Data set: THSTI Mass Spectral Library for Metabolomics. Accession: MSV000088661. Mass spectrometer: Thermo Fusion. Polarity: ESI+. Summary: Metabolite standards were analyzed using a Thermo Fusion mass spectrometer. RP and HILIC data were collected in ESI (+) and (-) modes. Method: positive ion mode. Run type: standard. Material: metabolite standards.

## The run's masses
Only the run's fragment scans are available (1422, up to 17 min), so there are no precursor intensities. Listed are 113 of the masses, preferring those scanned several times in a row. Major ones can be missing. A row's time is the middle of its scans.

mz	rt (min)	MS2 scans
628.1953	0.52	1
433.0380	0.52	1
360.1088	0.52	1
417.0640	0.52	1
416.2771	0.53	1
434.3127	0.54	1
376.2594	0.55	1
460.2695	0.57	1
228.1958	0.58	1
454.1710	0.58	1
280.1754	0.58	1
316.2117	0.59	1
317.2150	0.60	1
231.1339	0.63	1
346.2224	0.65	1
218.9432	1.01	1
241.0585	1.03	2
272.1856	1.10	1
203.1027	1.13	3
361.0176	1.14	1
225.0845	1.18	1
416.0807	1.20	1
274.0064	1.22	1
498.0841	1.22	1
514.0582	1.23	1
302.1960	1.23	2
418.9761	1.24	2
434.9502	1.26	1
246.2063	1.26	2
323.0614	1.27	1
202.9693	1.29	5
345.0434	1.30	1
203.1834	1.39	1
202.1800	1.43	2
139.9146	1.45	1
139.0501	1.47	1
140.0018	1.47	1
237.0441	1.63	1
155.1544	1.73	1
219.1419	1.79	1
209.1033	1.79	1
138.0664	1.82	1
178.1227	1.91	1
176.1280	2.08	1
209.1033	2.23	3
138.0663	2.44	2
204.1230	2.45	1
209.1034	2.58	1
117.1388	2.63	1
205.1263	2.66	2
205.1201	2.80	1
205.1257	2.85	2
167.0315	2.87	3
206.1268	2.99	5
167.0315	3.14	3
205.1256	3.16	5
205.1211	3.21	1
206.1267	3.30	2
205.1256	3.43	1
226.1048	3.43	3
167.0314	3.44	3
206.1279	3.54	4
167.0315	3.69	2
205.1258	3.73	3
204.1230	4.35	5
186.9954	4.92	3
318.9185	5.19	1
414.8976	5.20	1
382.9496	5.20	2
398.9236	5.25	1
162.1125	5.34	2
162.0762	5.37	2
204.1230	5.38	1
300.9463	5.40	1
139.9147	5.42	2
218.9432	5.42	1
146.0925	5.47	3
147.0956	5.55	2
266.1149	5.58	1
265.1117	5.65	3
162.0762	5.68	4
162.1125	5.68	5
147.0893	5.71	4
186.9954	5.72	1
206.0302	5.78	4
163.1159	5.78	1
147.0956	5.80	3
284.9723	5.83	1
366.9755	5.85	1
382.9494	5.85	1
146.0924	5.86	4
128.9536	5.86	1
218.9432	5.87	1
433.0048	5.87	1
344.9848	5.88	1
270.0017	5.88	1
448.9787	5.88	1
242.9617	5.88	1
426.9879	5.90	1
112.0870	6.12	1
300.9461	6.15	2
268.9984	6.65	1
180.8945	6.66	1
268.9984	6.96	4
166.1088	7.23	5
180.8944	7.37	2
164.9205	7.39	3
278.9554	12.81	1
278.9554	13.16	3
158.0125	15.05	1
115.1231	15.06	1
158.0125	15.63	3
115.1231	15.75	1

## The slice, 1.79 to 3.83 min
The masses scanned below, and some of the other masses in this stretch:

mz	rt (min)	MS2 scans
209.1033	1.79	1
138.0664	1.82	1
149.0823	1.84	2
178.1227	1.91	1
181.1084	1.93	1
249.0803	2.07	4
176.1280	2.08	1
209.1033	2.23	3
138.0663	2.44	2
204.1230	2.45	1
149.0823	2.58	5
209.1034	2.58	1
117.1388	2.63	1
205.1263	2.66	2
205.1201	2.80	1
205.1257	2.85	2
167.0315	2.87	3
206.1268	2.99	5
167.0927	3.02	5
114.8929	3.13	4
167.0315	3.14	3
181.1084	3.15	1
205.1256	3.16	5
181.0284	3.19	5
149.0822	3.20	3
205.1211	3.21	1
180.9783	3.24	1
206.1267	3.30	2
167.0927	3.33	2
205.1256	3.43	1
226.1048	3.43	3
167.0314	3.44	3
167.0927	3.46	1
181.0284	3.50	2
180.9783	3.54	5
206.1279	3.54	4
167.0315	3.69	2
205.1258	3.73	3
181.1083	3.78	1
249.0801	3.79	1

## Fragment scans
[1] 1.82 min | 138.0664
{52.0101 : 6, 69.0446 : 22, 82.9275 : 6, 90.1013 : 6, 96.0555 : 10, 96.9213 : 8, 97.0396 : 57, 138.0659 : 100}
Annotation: The ion is C6H8N3O+. Estimated probability 1.00.
Fragment ions:
  69.0446: C3H5N2+ (loss of C3H3NO)
  96.0555: C4H6N3+ (loss of C2H2O)
  97.0396: C4H5N2O+ (loss of C2H3N)
  138.0659: C6H8N3O+ (precursor)

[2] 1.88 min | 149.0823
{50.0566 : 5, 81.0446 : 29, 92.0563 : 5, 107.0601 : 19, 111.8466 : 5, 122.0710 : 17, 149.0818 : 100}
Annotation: C7H9N4+; most likely C7H8N4 as [M+H]+. No structure assigned. Estimated probability 0.84.
Fragment ions:
  81.0446: C4H5N2+ (loss of C3H4N2)
  107.0601: C6H7N2+ (loss of CH2N2)
  122.0710: C6H8N3+ (loss of HCN)
  149.0818: C7H9N4+ (precursor)

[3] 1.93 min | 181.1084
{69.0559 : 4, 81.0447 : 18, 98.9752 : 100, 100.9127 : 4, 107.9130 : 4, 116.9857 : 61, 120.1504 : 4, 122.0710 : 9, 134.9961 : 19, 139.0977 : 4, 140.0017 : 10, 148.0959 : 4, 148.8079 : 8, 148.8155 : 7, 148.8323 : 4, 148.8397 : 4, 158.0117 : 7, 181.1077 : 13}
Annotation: Tentative composition C8H13N4O+. This spectrum alone may not be enough to confirm it. Much of the strong signal is not assigned to this ion.

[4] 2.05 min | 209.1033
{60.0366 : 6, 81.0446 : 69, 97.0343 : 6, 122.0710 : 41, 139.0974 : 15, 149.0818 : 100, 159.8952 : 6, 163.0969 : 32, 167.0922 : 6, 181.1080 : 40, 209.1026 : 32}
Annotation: The ion is C9H13N4O2+. Estimated probability 0.99.
Fragment ions:
  81.0446: C4H5N2+
  122.0710: C6H8N3+ (loss of C3H5NO2)
  139.0974: C6H11N4+ (loss of C3H2O2)
  149.0818: C7H9N4+ (loss of C2H4O2)
  163.0969: C8H11N4+ (loss of CH2O2)
  167.0922: C7H11N4O+ (loss of C2H2O)
  181.1080: C8H13N4O+ (loss of CO)
  209.1026: C9H13N4O2+ (precursor)

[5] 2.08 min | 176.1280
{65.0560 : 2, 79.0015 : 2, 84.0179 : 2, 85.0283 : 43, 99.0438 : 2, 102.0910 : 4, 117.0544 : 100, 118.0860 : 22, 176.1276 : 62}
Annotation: The ion is C8H18NO3+. Estimated probability 1.00.
Fragment ions:
  85.0283: C4H5O2+
  102.0910: C5H12NO+ (loss of C3H6O2)
  117.0544: C5H9O3+ (loss of C3H9N)
  118.0860: C5H12NO2+ (loss of C3H6O)
  176.1276: C8H18NO3+ (precursor)

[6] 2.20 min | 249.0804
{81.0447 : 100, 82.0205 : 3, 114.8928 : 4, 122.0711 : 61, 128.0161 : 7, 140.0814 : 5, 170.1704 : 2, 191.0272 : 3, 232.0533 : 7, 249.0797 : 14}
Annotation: C11H13N4OS+; most likely C11H13N4OS as [M]+. No structure assigned. Estimated probability 0.91. Likely class: Diazines.
Chance of each structure for C11H13N4OS [M]+:
  21% Cc1ncc(C[n+]2csc(C=O)c2C)c(N)n1 (in silico)
  79% other
Fragment ions:
  81.0447: C4H5N2+
  122.0711: C6H8N3+
  128.0161: C5H6NOS+
  140.0814: C6H10N3O+
  232.0533: C11H10N3OS+ (loss of NH3)
  249.0797: C11H13N4OS+ (precursor)

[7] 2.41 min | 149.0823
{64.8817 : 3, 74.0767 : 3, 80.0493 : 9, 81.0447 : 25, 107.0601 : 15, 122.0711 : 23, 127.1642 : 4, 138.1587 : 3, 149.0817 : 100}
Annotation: The ion is C7H9N4+. Estimated probability 1.00.
Fragment ions:
  80.0493: C5H6N+ (loss of C2H3N3)
  81.0447: C4H5N2+ (loss of C3H4N2)
  107.0601: C6H7N2+ (loss of CH2N2)
  122.0711: C6H8N3+ (loss of HCN)
  149.0817: C7H9N4+ (precursor)

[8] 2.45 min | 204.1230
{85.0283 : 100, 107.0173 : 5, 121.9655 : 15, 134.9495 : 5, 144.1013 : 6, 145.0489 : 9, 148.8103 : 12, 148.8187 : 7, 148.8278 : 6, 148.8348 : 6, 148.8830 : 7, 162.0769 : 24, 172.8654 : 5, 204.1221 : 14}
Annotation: The ion is C9H18NO4+. Estimated probability 1.00.
Fragment ions:
  85.0283: C4H5O2+
  144.1013: C7H14NO2+ (loss of C2H4O2)
  145.0489: C6H9O4+ (loss of C3H9N)
  204.1221: C9H18NO4+ (precursor)

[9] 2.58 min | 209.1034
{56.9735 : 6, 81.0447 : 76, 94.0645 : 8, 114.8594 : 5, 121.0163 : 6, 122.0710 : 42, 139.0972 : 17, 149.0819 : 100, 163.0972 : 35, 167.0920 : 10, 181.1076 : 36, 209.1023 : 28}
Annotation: The ion is C9H13N4O2+. Estimated probability 0.99.
Fragment ions:
  81.0447: C4H5N2+
  94.0645: C6H8N+
  122.0710: C6H8N3+ (loss of C3H5NO2)
  139.0972: C6H11N4+ (loss of C3H2O2)
  149.0819: C7H9N4+ (loss of C2H4O2)
  163.0972: C8H11N4+ (loss of CH2O2)
  167.0920: C7H11N4O+ (loss of C2H2O)
  181.1076: C8H13N4O+ (loss of CO)
  209.1023: C9H13N4O2+ (precursor)

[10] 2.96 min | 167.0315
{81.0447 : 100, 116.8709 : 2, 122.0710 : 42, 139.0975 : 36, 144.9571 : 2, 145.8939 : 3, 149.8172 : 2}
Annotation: Tentative composition C6H8NaO4+. Much of the strong signal is not assigned to this ion.

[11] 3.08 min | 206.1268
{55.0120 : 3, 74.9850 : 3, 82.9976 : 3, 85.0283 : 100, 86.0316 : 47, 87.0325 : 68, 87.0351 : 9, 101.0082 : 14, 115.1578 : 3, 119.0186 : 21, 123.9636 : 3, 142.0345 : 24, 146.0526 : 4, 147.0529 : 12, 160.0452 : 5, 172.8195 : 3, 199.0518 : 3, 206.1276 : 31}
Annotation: Precursor loses C3H9N to 147.0529. No formula scored well. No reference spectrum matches.

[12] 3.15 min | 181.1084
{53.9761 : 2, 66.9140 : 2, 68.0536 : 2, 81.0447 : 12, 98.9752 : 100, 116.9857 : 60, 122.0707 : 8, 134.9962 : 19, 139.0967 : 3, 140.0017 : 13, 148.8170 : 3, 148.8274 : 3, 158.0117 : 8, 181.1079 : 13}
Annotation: Tentative composition C8H13N4O+. This spectrum alone may not be enough to confirm it. Much of the strong signal is not assigned to this ion.

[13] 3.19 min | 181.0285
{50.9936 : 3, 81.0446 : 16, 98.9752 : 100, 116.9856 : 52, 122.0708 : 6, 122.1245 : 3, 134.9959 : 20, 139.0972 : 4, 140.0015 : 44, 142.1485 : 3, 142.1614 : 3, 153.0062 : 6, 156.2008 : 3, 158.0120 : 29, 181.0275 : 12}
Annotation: Probably not a sample metabolite as such: calcium adduct ion, CaC6H9N2O2+. Estimated probability 0.89.

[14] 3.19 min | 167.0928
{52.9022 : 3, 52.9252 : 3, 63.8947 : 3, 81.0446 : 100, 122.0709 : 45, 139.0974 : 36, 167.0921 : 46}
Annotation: Tentatively 4-amino-5-formamidomethyl-2-methylpyrimidine, Cc1ncc(CNC=O)c(N)n1 (C7H10N4O, [M+H]+). Estimated probability 0.65. Likely class: Diazines.
Chance of each structure for C7H10N4O [M+H]+:
  65% 4-amino-5-formamidomethyl-2-methylpyrimidine, Cc1ncc(CNC=O)c(N)n1
  35% other
Fragment ions:
  81.0446: C4H5N2+ (loss of C3H6N2O)
  122.0709: C6H8N3+ (loss of CH3NO)
  139.0974: C6H11N4+ (loss of CO)
  167.0921: C7H11N4O+ (precursor)

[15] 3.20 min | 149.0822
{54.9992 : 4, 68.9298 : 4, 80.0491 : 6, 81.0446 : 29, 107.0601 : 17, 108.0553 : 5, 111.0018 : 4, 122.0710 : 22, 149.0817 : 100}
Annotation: The ion is C7H9N4+. Estimated probability 1.00.
Fragment ions:
  80.0491: C5H6N+ (loss of C2H3N3)
  81.0446: C4H5N2+ (loss of C3H4N2)
  107.0601: C6H7N2+ (loss of CH2N2)
  108.0553: C5H6N3+ (loss of C2H3N)
  122.0710: C6H8N3+ (loss of HCN)
  149.0817: C7H9N4+ (precursor)

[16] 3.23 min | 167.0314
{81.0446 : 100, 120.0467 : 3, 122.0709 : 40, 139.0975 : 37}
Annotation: Tentative composition C6H8NaO4+. Much of the strong signal is not assigned to this ion.

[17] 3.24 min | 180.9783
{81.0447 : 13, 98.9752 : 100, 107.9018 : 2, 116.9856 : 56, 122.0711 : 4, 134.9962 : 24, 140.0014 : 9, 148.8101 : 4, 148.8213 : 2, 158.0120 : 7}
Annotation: Reads as inorganic or metal-containing ion. Estimated probability 0.80.

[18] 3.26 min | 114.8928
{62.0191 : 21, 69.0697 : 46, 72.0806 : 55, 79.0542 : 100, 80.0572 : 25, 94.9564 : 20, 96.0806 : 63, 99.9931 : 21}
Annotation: No formula scored well. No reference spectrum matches.

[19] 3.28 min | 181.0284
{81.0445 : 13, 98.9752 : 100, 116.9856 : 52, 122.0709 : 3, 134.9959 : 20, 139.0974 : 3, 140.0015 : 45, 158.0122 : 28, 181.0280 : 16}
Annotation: Probably not a sample metabolite as such: calcium adduct ion, CaC6H9N2O2+. Estimated probability 0.89.

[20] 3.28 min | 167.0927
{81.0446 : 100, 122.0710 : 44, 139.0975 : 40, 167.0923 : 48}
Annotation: Tentatively 4-amino-5-formamidomethyl-2-methylpyrimidine, Cc1ncc(CNC=O)c(N)n1 (C7H10N4O, [M+H]+). Estimated probability 0.66. Likely class: Diazines.
Chance of each structure for C7H10N4O [M+H]+:
  66% 4-amino-5-formamidomethyl-2-methylpyrimidine, Cc1ncc(CNC=O)c(N)n1
  34% other
Fragment ions:
  81.0446: C4H5N2+ (loss of C3H6N2O)
  122.0710: C6H8N3+ (loss of CH3NO)
  139.0975: C6H11N4+ (loss of CO)
  167.0923: C7H11N4O+ (precursor)

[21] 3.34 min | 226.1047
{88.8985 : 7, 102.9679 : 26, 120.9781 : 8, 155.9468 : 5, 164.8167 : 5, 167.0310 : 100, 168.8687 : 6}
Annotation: Tentatively Acetylcarnitine, CC(=O)OC(CC(=O)O)C[N+](C)(C)C (C9H17NO4, [M+Na]+). This scan alone may not settle the call. Estimated probability 0.62.
Chance of each structure:
  62% Acetylcarnitine, CC(=O)OC(CC(=O)O)C[N+](C)(C)C as [M+Na]+
  3% (2-acetyloxy-1-carboxypropyl)-trimethylazanium, CC(=O)OC(C)C(C(=O)[O-])[N+](C)(C)C as [M+Na]+
  35% other
Fragment ions:
  167.0310: C6H8NaO4+ (loss of C3H9N)

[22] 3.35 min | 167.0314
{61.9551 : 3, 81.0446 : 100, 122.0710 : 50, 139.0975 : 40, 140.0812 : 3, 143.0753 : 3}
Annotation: Tentative composition C6H8NaO4+. Much of the strong signal is not assigned to this ion.

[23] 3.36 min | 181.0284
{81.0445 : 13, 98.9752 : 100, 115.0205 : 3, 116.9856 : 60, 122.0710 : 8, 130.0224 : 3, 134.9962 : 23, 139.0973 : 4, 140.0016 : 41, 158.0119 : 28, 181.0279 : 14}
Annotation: Probably not a sample metabolite as such: calcium adduct ion, CaC6H9N2O2+. Estimated probability 0.89.

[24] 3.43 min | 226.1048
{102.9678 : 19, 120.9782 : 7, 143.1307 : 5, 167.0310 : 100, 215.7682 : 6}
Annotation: Tentatively Acetylcarnitine, CC(=O)OC(CC(=O)O)C[N+](C)(C)C (C9H17NO4, [M+Na]+). This scan alone may not settle the call. Estimated probability 0.63.
Chance of each structure:
  63% Acetylcarnitine, CC(=O)OC(CC(=O)O)C[N+](C)(C)C as [M+Na]+
  4% (2-acetyloxy-1-carboxypropyl)-trimethylazanium, CC(=O)OC(C)C(C(=O)[O-])[N+](C)(C)C as [M+Na]+
  33% other
Fragment ions:
  167.0310: C6H8NaO4+ (loss of C3H9N)

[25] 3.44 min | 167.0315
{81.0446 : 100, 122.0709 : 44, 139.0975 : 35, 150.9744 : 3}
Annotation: Tentative composition C6H8NaO4+. Much of the strong signal is not assigned to this ion.

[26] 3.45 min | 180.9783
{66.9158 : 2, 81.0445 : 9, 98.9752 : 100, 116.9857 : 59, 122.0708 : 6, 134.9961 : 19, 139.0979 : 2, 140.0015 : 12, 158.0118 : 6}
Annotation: Reads as inorganic or metal-containing ion. Estimated probability 0.80.

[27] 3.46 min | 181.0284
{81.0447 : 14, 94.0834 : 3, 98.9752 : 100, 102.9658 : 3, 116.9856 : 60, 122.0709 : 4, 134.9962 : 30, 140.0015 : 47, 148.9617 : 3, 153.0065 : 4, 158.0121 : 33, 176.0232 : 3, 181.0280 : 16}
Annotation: Probably not a sample metabolite as such: calcium adduct ion, CaC6H9N2O2+. Estimated probability 0.89.

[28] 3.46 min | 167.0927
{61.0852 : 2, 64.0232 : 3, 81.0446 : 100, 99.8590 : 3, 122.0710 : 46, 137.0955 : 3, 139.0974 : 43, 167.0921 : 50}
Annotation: Tentatively 4-amino-5-formamidomethyl-2-methylpyrimidine, Cc1ncc(CNC=O)c(N)n1 (C7H10N4O, [M+H]+). Estimated probability 0.65. Likely class: Diazines.
Chance of each structure for C7H10N4O [M+H]+:
  65% 4-amino-5-formamidomethyl-2-methylpyrimidine, Cc1ncc(CNC=O)c(N)n1
  35% other
Fragment ions:
  81.0446: C4H5N2+ (loss of C3H6N2O)
  122.0710: C6H8N3+ (loss of CH3NO)
  139.0974: C6H11N4+ (loss of CO)
  167.0921: C7H11N4O+ (precursor)

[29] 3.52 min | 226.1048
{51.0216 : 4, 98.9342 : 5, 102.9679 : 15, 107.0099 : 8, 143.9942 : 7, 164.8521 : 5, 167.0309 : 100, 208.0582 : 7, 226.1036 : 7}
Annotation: Tentatively Acetylcarnitine, CC(=O)OC(CC(=O)O)C[N+](C)(C)C (C9H17NO4, [M+Na]+). Estimated probability 0.65.
Chance of each structure:
  65% Acetylcarnitine, CC(=O)OC(CC(=O)O)C[N+](C)(C)C as [M+Na]+
  4% (2-acetyloxy-1-carboxypropyl)-trimethylazanium, CC(=O)OC(C)C(C(=O)[O-])[N+](C)(C)C as [M+Na]+
  31% other
Fragment ions:
  107.0099: C4H4NaO2+
  167.0309: C6H8NaO4+ (loss of C3H9N)
  226.1036: C9H17NNaO4+ (precursor)

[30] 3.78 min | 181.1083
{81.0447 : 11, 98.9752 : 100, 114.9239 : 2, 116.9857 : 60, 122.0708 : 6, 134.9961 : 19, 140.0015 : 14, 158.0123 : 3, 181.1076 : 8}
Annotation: Small ions: 122.0708 C6H8N3+, 81.0447 C4H5N2+. No formula scored well. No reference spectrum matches.

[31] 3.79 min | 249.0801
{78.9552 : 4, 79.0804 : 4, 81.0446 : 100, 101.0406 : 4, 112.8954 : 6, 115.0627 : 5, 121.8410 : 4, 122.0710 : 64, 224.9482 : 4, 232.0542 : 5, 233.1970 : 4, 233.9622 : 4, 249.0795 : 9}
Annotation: C11H13N4OS+; most likely C11H13N4OS as [M]+. No structure assigned. Estimated probability 0.89.
Chance of each structure for C11H13N4OS [M]+:
  21% Cc1ncc(C[n+]2csc(C=O)c2C)c(N)n1 (in silico)
  79% other
Fragment ions:
  81.0446: C4H5N2+
  122.0710: C6H8N3+
  232.0542: C11H10N3OS+ (loss of NH3)
  249.0795: C11H13N4OS+ (precursor)

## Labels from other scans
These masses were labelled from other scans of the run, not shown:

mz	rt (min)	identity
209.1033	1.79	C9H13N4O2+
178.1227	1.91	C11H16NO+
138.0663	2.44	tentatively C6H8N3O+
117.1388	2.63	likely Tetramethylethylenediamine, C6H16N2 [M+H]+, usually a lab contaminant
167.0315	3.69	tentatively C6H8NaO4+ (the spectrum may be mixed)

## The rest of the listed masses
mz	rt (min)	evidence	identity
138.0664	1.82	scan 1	C6H8N3O+
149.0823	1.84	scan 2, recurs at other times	probably C7H8N4 [M+H]+ (perhaps background, or a peak's tail)
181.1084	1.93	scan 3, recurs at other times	tentatively C8H13N4O+ (the spectrum may be mixed) (perhaps background, or a peak's tail)
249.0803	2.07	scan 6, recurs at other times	probably C11H13N4OS [M]+ (perhaps background, or a peak's tail)
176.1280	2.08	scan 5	C8H18NO3+
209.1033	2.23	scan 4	C9H13N4O2+
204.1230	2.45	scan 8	C9H18NO4+
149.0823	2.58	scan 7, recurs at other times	C7H9N4+ (perhaps background, or a peak's tail)
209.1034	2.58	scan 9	C9H13N4O2+
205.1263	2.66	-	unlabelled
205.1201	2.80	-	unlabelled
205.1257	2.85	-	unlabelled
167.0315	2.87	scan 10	tentatively C6H8NaO4+ (the spectrum may be mixed)
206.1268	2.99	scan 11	unlabelled
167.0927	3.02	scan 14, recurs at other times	tentatively 4-amino-5-formamidomethyl-2-methylpyrimidine, C7H10N4O [M+H]+ (perhaps background, or a peak's tail)
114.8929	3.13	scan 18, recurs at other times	unlabelled (perhaps background, or a peak's tail)
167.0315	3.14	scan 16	tentatively C6H8NaO4+ (the spectrum may be mixed)
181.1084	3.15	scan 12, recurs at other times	tentatively C8H13N4O+ (the spectrum may be mixed) (perhaps background, or a peak's tail)
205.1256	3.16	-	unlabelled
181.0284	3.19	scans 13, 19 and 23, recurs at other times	probably a calcium adduct ion (perhaps background, or a peak's tail)
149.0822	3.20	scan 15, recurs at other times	C7H9N4+ (perhaps background, or a peak's tail)
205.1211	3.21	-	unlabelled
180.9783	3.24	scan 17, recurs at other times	probably an inorganic or metal-containing ion (perhaps background, or a peak's tail)
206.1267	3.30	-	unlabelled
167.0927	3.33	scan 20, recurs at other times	tentatively 4-amino-5-formamidomethyl-2-methylpyrimidine, C7H10N4O [M+H]+ (perhaps background, or a peak's tail)
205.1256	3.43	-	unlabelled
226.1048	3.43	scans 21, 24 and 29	tentatively Acetylcarnitine, C9H17NO4 [M+Na]+
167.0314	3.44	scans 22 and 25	tentatively C6H8NaO4+ (the spectrum may be mixed)
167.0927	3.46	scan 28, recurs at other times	tentatively 4-amino-5-formamidomethyl-2-methylpyrimidine, C7H10N4O [M+H]+ (perhaps background, or a peak's tail)
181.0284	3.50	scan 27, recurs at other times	probably a calcium adduct ion (perhaps background, or a peak's tail)
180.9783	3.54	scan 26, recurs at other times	probably an inorganic or metal-containing ion (perhaps background, or a peak's tail)
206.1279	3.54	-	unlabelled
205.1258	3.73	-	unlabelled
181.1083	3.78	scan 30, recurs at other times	unlabelled (perhaps background, or a peak's tail)
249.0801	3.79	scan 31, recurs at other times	probably C11H13N4OS [M]+ (perhaps background, or a peak's tail)